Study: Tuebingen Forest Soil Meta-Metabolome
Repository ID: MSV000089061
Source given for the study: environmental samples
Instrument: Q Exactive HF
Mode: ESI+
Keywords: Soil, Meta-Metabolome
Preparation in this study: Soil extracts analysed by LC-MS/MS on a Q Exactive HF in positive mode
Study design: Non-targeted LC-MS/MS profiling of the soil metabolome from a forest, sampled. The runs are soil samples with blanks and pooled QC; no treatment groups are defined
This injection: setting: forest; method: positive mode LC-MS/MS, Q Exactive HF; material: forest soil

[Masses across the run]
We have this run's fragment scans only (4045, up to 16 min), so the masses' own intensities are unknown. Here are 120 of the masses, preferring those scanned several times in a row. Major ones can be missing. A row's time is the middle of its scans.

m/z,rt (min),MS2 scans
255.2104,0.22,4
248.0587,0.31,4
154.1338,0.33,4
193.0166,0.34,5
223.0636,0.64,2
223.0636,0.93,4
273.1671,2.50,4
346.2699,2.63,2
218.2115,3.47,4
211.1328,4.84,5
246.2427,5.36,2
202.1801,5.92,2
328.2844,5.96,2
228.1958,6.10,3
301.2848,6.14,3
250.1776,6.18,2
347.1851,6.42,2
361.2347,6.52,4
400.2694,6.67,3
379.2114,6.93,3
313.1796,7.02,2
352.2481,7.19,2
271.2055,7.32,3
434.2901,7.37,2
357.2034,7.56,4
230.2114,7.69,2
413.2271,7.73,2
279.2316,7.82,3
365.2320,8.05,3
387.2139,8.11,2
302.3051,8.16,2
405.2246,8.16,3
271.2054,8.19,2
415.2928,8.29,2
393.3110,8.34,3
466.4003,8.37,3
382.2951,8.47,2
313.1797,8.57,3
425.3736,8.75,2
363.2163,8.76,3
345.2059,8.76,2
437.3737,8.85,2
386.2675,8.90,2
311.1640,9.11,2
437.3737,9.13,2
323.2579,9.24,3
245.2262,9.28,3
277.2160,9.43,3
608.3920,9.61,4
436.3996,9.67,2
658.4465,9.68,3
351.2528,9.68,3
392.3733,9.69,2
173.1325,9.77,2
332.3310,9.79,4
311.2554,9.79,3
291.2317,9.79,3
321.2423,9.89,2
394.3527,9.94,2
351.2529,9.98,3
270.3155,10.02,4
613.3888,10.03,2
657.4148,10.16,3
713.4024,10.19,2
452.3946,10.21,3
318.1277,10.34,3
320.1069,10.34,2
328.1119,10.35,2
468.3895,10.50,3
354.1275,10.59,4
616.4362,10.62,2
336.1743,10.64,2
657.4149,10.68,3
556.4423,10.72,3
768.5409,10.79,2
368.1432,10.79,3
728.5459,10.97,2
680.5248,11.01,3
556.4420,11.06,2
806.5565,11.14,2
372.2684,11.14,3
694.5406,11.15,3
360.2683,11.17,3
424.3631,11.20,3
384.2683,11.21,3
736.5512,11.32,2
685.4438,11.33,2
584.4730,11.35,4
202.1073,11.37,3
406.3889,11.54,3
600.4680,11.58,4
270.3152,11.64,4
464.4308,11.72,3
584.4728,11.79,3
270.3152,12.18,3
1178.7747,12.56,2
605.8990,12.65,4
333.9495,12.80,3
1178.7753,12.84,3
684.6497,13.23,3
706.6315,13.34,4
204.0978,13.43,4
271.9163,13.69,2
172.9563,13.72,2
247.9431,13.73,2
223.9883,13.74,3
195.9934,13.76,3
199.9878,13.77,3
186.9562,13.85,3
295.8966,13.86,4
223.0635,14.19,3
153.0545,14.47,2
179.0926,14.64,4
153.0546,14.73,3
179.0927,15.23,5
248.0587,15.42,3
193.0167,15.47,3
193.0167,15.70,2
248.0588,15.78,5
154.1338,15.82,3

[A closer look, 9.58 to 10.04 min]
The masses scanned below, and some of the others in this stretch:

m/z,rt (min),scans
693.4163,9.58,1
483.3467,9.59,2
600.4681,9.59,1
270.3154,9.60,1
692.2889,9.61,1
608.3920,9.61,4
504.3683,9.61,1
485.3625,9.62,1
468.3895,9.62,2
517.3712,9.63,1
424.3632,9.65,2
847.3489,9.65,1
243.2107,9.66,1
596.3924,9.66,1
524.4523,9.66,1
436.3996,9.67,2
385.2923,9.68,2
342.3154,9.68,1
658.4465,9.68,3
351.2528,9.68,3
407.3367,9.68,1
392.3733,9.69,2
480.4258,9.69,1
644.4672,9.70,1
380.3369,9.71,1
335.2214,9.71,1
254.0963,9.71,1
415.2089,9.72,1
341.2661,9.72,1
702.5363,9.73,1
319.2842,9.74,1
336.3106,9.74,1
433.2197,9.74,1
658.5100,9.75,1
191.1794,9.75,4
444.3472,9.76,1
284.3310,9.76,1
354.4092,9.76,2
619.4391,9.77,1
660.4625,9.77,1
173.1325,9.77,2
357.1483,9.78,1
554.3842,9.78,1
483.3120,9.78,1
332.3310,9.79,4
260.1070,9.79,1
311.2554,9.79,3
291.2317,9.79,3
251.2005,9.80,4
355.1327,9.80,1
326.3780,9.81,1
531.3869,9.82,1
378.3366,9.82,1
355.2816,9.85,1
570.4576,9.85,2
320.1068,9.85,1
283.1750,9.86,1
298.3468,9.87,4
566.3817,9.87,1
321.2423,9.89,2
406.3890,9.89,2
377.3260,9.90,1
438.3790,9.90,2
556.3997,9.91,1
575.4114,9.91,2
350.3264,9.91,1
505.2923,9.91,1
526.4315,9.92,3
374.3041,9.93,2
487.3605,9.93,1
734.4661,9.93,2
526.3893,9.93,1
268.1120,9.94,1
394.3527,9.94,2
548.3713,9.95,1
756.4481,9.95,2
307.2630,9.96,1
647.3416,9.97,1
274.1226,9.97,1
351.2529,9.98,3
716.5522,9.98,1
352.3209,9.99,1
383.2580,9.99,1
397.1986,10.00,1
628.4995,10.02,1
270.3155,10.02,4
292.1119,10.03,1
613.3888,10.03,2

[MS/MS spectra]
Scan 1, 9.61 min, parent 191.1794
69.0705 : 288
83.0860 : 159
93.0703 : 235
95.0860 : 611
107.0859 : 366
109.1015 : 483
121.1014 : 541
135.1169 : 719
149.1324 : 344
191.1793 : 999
Composition C14H23+; not identified further. Confidence 1.00.
Annotated peaks:
  69.0705: C5H9+ loss of C9H14
  83.0860: C6H11+ loss of C8H12
  93.0703: C7H9+ loss of C7H14
  95.0860: C7H11+ loss of C7H12
  107.0859: C8H11+ loss of C6H12
  109.1015: C8H13+ loss of C6H10
  135.1169: C10H15+ loss of C4H8
  149.1324: C11H17+ loss of C3H6
  191.1793: C14H23+ precursor

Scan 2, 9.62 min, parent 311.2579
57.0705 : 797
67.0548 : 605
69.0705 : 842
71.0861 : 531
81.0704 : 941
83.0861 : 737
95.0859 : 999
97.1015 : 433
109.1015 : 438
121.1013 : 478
A weak lead: MG 16:1, C19H36O4, [M+H-H2O]+. Confidence 0.51.
Annotated peaks:
  57.0705: C4H9+
  67.0548: C5H7+
  69.0705: C5H9+
  71.0861: C5H11+
  81.0704: C6H9+
  83.0861: C6H11+
  95.0859: C7H11+
  97.1015: C7H13+
  109.1015: C8H13+

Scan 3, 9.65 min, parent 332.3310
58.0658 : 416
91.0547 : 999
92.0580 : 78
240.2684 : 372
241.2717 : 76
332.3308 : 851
Benzyl-dimethyl-tetradecylammonium, CCCCCCCCCCCCCC[N+](C)(C)Cc1ccccc1 or a close isomer (C23H42N, [M]+). Confidence 0.97. Class: Benzene and substituted derivatives.
Annotated peaks:
  58.0658: C3H8N+
  91.0547: C7H7+
  240.2684: C16H34N+ loss of C7H8
  332.3308: C23H42N+ precursor

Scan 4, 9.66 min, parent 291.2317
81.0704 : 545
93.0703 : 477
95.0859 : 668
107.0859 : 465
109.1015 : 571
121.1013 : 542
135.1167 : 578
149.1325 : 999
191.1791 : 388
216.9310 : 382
Composition C19H31O2+; not identified further. Confidence 1.00.
Annotated peaks:
  81.0704: C6H9+
  93.0703: C7H9+ loss of C12H22O2
  95.0859: C7H11+ loss of C12H20O2
  107.0859: C8H11+ loss of C11H20O2
  109.1015: C8H13+ loss of C11H18O2
  135.1167: C10H15+ loss of C9H16O2
  149.1325: C11H17+ loss of C8H14O2
  191.1791: C14H23+ loss of C5H8O2

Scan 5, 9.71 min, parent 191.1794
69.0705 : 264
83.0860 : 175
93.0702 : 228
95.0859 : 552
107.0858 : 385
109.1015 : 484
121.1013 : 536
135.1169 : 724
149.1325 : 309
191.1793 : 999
Composition C14H23+; not identified further. Confidence 1.00.
Annotated peaks:
  69.0705: C5H9+ loss of C9H14
  83.0860: C6H11+ loss of C8H12
  93.0702: C7H9+ loss of C7H14
  95.0859: C7H11+ loss of C7H12
  107.0858: C8H11+ loss of C6H12
  109.1015: C8H13+ loss of C6H10
  135.1169: C10H15+ loss of C4H8
  149.1325: C11H17+ loss of C3H6
  191.1793: C14H23+ precursor

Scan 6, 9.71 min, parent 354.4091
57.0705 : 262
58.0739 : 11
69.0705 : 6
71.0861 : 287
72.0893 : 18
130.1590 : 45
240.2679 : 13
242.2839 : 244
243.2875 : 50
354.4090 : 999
Composition C24H52N+; not identified further. Confidence 1.00. Class: Organonitrogen compounds.
Annotated peaks:
  57.0705: C4H9+
  71.0861: C5H11+
  130.1590: C8H20N+
  242.2839: C16H36N+ loss of C8H16
  354.4090: C24H52N+ precursor

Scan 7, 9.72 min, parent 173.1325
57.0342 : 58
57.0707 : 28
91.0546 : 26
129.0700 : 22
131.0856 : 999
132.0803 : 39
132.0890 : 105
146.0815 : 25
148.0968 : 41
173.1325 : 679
Composition C13H17+; not identified further. Confidence 0.97.
Annotated peaks:
  131.0856: C10H11+ loss of C3H6
  173.1325: C13H17+ precursor

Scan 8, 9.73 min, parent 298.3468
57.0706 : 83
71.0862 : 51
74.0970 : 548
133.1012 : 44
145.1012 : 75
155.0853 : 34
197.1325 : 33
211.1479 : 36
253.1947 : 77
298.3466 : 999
Composition C20H44N+; not identified further. Confidence 0.96. Class: Organonitrogen compounds.
Annotated peaks:
  57.0706: C4H9+
  71.0862: C5H11+
  74.0970: C4H12N+
  298.3466: C20H44N+ precursor

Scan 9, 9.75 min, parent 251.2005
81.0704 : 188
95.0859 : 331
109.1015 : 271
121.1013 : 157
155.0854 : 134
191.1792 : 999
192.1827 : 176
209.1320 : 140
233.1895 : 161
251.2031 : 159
Ion C16H27O2+, likely [M+H]+ of C16H26O2; structure open. Confidence 0.96.
Annotated peaks:
  81.0704: C6H9+ loss of C10H18O2
  95.0859: C7H11+ loss of C9H16O2
  109.1015: C8H13+ loss of C8H14O2
  191.1792: C14H23+ loss of C2H4O2
  233.1895: C16H25O+ loss of H2O
  251.2031: C16H27O2+ precursor
Ranked candidates for C16H26O2 [M+H]+:
  Sclareolide, CC1(C)CCCC2(C)C1CCC1(C)OC(=O)CC12 0.38
  CC1CCC2C(C)(C)CCCC23CC(=O)OC13C 0.04
  CC1CC2C(C)(C)CCCC2(C)C2CC(=O)OC12 0.04
  CC1CCCC2(C)C1CCC(C)C21CCC(=O)O1 0.03
  something else 0.51

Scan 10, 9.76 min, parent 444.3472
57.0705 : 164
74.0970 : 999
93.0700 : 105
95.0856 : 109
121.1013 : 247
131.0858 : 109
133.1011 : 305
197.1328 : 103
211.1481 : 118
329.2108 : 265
Composition C28H46NO3+; not identified further. A better scan would help confirm this. Confidence 0.97.
Annotated peaks:
  57.0705: C4H9+
  74.0970: C4H12N+
  93.0700: C7H9+
  95.0856: C7H11+
  131.0858: C10H11+
  197.1328: C15H17+
  211.1481: C16H19+
  329.2108: C21H29O3+ loss of C7H17N

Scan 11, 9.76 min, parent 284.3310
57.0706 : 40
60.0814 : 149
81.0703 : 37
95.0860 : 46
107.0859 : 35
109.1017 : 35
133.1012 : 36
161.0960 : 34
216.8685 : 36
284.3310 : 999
Tentative composition C19H42N+.

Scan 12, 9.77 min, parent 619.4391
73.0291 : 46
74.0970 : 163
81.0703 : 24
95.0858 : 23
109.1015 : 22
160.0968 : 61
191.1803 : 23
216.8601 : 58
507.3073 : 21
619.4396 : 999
Tentative composition C31H64NaO10+. Another ion of the same compound would help confirm this.

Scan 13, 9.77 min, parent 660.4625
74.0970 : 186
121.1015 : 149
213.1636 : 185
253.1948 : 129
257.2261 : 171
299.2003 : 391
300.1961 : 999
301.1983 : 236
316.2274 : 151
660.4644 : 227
No confident formula. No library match.

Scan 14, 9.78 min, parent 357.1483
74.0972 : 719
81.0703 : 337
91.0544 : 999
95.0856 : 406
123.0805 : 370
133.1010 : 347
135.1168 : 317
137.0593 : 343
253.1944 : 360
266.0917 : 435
Low-mass fragments fit 135.1168 C10H15+, 123.0805 C8H11O+, 95.0856 C7H11+, 91.0544 C7H7+, 81.0703 C6H9+. Possible markers: 91.0544 (benzyl or tropylium). No confident formula. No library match.

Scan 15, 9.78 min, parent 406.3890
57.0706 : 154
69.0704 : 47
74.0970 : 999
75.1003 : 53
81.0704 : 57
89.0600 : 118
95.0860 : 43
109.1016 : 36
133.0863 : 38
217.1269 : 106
Tentative composition C23H52NO4+. Confidence 0.78.
Annotated peaks:
  57.0706: C4H9+
  69.0704: C5H9+
  81.0704: C6H9+
  95.0860: C7H11+

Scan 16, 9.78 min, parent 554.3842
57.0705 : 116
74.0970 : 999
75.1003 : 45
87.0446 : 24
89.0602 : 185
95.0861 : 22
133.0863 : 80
Candidate ion formulas, none certain: C34H52NO5+, score 0.68. Assuming C34H52NO5+: fragments: 74.0970 C4H12N+, 57.0705 C4H9+. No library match.

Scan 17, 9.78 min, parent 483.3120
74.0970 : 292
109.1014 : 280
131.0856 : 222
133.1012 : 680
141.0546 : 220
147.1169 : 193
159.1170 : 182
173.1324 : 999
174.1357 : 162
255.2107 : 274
Low-mass fragments fit 173.1324 C13H17+, 159.1170 C12H15+, 147.1169 C11H15+, 141.0546 C7H9O3+, 131.0856 C10H11+, 109.1014 C8H13+, 74.0970 C4H12N+. No confident formula. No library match.

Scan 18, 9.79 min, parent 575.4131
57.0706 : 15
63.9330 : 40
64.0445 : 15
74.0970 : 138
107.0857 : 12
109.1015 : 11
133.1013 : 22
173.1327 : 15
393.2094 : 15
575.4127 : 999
Tentative composition C29H60NaO9+. Another ion of the same compound would help confirm this.

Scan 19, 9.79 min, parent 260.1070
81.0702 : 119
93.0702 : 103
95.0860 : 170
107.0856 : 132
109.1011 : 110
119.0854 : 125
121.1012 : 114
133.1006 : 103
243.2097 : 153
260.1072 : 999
Low-mass fragments fit 119.0854 C9H11+, 109.1011 C8H13+, 107.0856 C8H11+, 95.0860 C7H11+, 93.0702 C7H9+, 81.0702 C6H9+. No confident formula. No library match.

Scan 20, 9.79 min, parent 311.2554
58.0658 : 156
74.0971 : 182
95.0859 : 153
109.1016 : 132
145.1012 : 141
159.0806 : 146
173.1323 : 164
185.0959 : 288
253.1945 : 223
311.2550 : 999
Composition C17H36NaO3+; not identified further. Another ion of the same compound would help confirm this.

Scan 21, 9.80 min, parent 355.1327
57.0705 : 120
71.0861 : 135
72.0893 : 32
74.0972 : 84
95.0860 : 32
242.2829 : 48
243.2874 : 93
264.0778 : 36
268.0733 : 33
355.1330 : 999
Low-mass fragments fit 95.0860 C7H11+, 71.0861 C5H11+. No confident formula. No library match.

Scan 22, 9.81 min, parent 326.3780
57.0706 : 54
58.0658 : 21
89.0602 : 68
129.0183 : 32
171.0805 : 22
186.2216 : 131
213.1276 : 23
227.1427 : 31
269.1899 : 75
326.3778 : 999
Tentative composition C22H48N+.

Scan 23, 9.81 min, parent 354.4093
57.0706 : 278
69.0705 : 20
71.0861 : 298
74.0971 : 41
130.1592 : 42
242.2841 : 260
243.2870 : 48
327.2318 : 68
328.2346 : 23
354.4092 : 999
Composition C24H52N+; not identified further. Confidence 1.00. Class: Organonitrogen compounds.
Annotated peaks:
  57.0706: C4H9+
  69.0705: C5H9+
  71.0861: C5H11+
  74.0971: C4H12N+
  130.1592: C8H20N+
  242.2841: C16H36N+ loss of C8H16
  354.4092: C24H52N+ precursor

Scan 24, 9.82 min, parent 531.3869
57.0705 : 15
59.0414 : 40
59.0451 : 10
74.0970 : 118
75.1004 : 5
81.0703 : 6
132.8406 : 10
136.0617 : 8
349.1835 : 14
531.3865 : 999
Tentative composition C32H52NO5+. The selected precursor is its M+1 isotope peak. Confidence 0.68.

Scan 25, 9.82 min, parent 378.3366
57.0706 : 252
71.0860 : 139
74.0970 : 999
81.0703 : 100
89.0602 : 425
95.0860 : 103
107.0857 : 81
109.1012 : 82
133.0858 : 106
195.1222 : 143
Composition C24H44NO2+; not identified further. Confidence 1.00.
Annotated peaks:
  57.0706: C4H9+
  71.0860: C5H11+
  81.0703: C6H9+
  95.0860: C7H11+
  107.0857: C8H11+
  109.1012: C8H13+

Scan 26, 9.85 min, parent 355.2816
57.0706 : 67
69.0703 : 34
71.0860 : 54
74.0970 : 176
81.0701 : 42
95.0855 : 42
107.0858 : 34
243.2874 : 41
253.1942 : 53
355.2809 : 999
Tentative composition C19H40NaO4+. Another ion of the same compound would help confirm this.

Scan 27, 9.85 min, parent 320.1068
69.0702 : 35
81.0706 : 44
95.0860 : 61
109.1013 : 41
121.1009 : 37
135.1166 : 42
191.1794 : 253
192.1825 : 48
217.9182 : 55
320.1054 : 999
Low-mass fragments fit 135.1166 C10H15+, 109.1013 C8H13+, 95.0860 C7H11+, 69.0702 C5H9+. No confident formula. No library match.

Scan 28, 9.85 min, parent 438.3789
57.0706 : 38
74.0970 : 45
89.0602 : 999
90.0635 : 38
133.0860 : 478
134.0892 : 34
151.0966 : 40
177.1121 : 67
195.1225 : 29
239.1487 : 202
Ion C23H52NO6+, likely [M+NH4]+ of C23H48O6; structure open. Confidence 0.88. Class: Organooxygen compounds.
Annotated peaks:
  239.1487: C10H23O6+ loss of C13H29N
Ranked candidates for C23H48O6 [M+NH4]+:
  2-[2-[2-[2-(2-tridecoxyethoxy)ethoxy]ethoxy]ethoxy]ethanol, CCCCCCCCCCCCCOCCOCCOCCOCCOCCO 0.20
  CCCCCCCCCCCC(C)OCCOCCOCCOCCOCCO (in silico) 0.11
  something else 0.69

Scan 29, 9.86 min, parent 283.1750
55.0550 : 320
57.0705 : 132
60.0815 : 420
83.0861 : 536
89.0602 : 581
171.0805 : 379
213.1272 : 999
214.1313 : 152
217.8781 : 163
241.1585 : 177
Tentative composition C12H27O7+. A better scan would help confirm this. Some main peaks are unassigned, so the spectrum may be mixed.

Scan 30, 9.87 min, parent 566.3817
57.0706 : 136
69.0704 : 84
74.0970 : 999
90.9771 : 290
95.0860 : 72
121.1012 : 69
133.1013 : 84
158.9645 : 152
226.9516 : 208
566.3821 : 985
Low-mass fragments fit 95.0860 C7H11+, 74.0970 C4H12N+, 69.0704 C5H9+. Candidate ion formulas, none certain: C28H57NO8P+, score 0.45. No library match.

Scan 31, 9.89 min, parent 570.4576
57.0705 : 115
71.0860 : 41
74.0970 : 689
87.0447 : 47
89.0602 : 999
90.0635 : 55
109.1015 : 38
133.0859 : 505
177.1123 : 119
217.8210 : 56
Tentative composition C29H64NO9+. Confidence 0.83. Class: Organooxygen compounds.
Annotated peaks:
  57.0705: C4H9+
  71.0860: C5H11+
  87.0447: C4H7O2+
  89.0602: C4H9O2+
  177.1123: C8H17O4+

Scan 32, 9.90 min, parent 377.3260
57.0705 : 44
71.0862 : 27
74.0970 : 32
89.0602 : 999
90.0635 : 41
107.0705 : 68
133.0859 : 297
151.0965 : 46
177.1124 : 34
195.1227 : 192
[M+H]+ of C21H44O5; a weak lead is 2-[2-[2-(2-tridecoxyethoxy)ethoxy]ethoxy]ethanol, CCCCCCCCCCCCCOCCOCCOCCOCCO or something close to it. Confidence 0.57. Class: Organooxygen compounds.
Annotated peaks:
  57.0705: C4H9+
  107.0705: C4H11O3+
  151.0965: C6H15O4+
  195.1227: C8H19O5+ loss of C13H26

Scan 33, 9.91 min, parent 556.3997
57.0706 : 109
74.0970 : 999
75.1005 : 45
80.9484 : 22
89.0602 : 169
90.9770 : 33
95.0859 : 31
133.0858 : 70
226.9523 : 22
Composition C34H54NO5+; not identified further. Confidence 0.99.
Annotated peaks:
  57.0706: C4H9+

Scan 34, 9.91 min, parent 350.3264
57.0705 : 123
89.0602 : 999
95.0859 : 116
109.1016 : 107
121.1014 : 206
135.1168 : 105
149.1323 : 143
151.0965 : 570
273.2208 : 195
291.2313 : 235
Tentative composition C19H44NO4+. Confidence 0.58.
Annotated peaks:
  57.0705: C4H9+
  95.0859: C7H11+
  109.1016: C8H13+
  135.1168: C10H15+
  149.1323: C11H17+
  151.0965: C6H15O4+ loss of C13H29N
Ranked candidates for C19H40O4 [M+NH4]+:
  2-[2-(2-tridecoxyethoxy)ethoxy]ethanol, CCCCCCCCCCCCCOCCOCCOCCO 0.48
  something else 0.52

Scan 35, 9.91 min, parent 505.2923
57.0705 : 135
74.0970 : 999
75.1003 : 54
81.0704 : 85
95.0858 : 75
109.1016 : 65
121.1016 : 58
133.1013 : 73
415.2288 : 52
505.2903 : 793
Tentative composition C30H42NaO5+. Another ion of the same compound would help confirm this. Some main peaks are unassigned, so the spectrum may be mixed.

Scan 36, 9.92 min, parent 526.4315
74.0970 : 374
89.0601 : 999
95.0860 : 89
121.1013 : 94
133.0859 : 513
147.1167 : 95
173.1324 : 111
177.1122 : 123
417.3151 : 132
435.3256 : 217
Composition C27H60NO8+; not identified further. Confidence 0.97. Class: Organooxygen compounds. A better scan would help confirm this.
Annotated peaks:
  95.0860: C7H11+
  147.1167: C11H15+
  173.1324: C13H17+

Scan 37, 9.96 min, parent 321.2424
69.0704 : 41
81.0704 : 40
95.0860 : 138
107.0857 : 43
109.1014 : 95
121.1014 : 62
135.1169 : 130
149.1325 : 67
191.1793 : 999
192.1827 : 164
Composition C20H33O3+; not identified further. Confidence 1.00.
Annotated peaks:
  69.0704: C5H9+
  81.0704: C6H9+
  95.0860: C7H11+
  107.0857: C8H11+
  109.1014: C8H13+
  135.1169: C10H15+ loss of C10H18O3
  149.1325: C11H17+ loss of C9H16O3
  191.1793: C14H23+ loss of C6H10O3

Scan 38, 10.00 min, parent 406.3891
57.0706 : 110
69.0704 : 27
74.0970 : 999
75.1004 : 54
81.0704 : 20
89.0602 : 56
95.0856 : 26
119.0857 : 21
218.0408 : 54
Tentative composition C23H52NO4+. Confidence 0.78.
Annotated peaks:
  57.0706: C4H9+

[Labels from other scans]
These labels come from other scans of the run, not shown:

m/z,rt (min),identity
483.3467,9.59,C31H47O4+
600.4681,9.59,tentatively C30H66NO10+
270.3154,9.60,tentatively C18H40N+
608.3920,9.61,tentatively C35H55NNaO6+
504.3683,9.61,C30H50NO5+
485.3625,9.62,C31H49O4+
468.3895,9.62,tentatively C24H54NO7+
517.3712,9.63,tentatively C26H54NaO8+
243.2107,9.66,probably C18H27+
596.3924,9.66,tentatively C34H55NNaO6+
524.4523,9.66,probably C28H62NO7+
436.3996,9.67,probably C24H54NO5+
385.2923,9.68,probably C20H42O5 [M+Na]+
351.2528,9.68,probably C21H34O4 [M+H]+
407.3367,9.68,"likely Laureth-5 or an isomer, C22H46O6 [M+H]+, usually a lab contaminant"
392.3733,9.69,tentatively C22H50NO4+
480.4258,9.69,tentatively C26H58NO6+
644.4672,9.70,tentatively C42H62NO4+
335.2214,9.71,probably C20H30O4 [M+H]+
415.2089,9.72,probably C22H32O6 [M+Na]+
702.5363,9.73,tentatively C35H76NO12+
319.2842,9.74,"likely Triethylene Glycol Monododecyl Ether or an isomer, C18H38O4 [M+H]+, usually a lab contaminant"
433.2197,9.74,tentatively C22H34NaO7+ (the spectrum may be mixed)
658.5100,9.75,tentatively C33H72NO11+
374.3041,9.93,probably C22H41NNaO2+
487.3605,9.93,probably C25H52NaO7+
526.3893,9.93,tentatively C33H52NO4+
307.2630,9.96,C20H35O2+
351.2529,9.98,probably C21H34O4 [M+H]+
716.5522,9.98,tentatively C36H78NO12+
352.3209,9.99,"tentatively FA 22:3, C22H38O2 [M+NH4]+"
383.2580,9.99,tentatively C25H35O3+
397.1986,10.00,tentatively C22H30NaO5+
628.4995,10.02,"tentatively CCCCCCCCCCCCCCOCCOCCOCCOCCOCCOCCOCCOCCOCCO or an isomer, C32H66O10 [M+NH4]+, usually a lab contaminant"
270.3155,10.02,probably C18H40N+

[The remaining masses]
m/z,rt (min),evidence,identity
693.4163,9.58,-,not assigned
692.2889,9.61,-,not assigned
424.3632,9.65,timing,"probably [M+NH4]+ of the molecule that gives 407.3367 (likely Laureth-5 or an isomer), usually a lab contaminant"
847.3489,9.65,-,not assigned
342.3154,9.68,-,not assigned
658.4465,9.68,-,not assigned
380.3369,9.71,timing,probably [M+NH4]+ of the molecule that gives 385.2923 (C20H42O5)
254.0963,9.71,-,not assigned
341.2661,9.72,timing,"probably [M+Na]+ of the molecule that gives 319.2842 (likely Triethylene Glycol Monododecyl Ether or an isomer), usually a lab contaminant"
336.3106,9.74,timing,"probably [M+NH4]+ of the molecule that gives 319.2842 (likely Triethylene Glycol Monododecyl Ether or an isomer), usually a lab contaminant"
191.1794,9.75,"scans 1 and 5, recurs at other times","C14H23+ (perhaps background, or a peak's tail)"
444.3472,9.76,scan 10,probably C28H46NO3+
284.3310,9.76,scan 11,tentatively C19H42N+
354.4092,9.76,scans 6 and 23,C24H52N+
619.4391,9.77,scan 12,tentatively C31H64NaO10+
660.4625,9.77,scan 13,not assigned
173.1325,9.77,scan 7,C13H17+
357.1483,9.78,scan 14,not assigned
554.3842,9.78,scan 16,not assigned
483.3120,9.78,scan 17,not assigned
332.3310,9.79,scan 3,"Benzyl-dimethyl-tetradecylammonium or an isomer, C23H42N [M]+, usually a lab contaminant"
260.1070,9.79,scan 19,not assigned
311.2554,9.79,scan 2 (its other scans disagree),"tentatively MG 16:1, C19H36O4 [M+H-H2O]+"
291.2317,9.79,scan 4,C19H31O2+
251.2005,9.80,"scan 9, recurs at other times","probably C16H26O2 [M+H]+ (perhaps background, or a peak's tail)"
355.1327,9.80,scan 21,not assigned
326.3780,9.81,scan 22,tentatively C22H48N+
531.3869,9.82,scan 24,perhaps an isotope peak of C32H52NO5+
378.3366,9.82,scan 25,C24H44NO2+
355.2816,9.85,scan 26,tentatively C19H40NaO4+
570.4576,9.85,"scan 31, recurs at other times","tentatively C29H64NO9+ (perhaps background, or a peak's tail)"
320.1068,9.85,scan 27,not assigned
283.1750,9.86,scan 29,tentatively C12H27O7+ (the spectrum may be mixed)
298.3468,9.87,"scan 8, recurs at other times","C20H44N+ (perhaps background, or a peak's tail)"
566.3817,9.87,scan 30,not assigned
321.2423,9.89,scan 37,C20H33O3+
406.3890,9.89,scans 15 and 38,tentatively C23H52NO4+
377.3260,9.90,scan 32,"tentatively 2-[2-[2-(2-tridecoxyethoxy)ethoxy]ethoxy]ethanol or an isomer, C21H44O5 [M+H]+, usually a lab contaminant"
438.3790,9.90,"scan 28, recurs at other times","probably C23H48O6 [M+NH4]+ (perhaps background, or a peak's tail)"
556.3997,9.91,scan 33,C34H54NO5+
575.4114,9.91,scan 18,tentatively C29H60NaO9+
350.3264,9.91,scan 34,tentatively C19H44NO4+
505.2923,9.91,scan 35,tentatively C30H42NaO5+ (the spectrum may be mixed)
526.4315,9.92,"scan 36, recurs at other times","probably C27H60NO8+ (perhaps background, or a peak's tail)"
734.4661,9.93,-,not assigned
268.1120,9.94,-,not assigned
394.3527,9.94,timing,"probably [M+NH4]+ of the molecule that gives 377.3260 (C21H44O5), usually a lab contaminant"
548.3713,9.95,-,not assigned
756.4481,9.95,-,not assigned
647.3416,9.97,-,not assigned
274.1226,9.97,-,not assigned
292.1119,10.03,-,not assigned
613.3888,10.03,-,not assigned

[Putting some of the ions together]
- At 9.68 min, 2 masses probably come from one molecule, C20H42O5: 385.2923 [M+Na]+ and 380.3369 [M+NH4]+.
- At 9.68 min, 2 masses probably come from one molecule, likely Laureth-5 or an isomer (C22H46O6), usually a lab contaminant: 407.3367 [M+H]+ and 424.3632 [M+NH4]+.
- At 9.74 min, 3 masses probably come from one molecule, likely Triethylene Glycol Monododecyl Ether or an isomer (C18H38O4), usually a lab contaminant: 319.2842 [M+H]+, 341.2661 [M+Na]+ and 336.3106 [M+NH4]+.
- At 9.90 min, 2 masses probably come from one molecule, tentatively 2-[2-[2-(2-tridecoxyethoxy)ethoxy]ethoxy]ethanol or an isomer (C21H44O5), usually a lab contaminant: 377.3260 [M+H]+ and 394.3527 [M+NH4]+.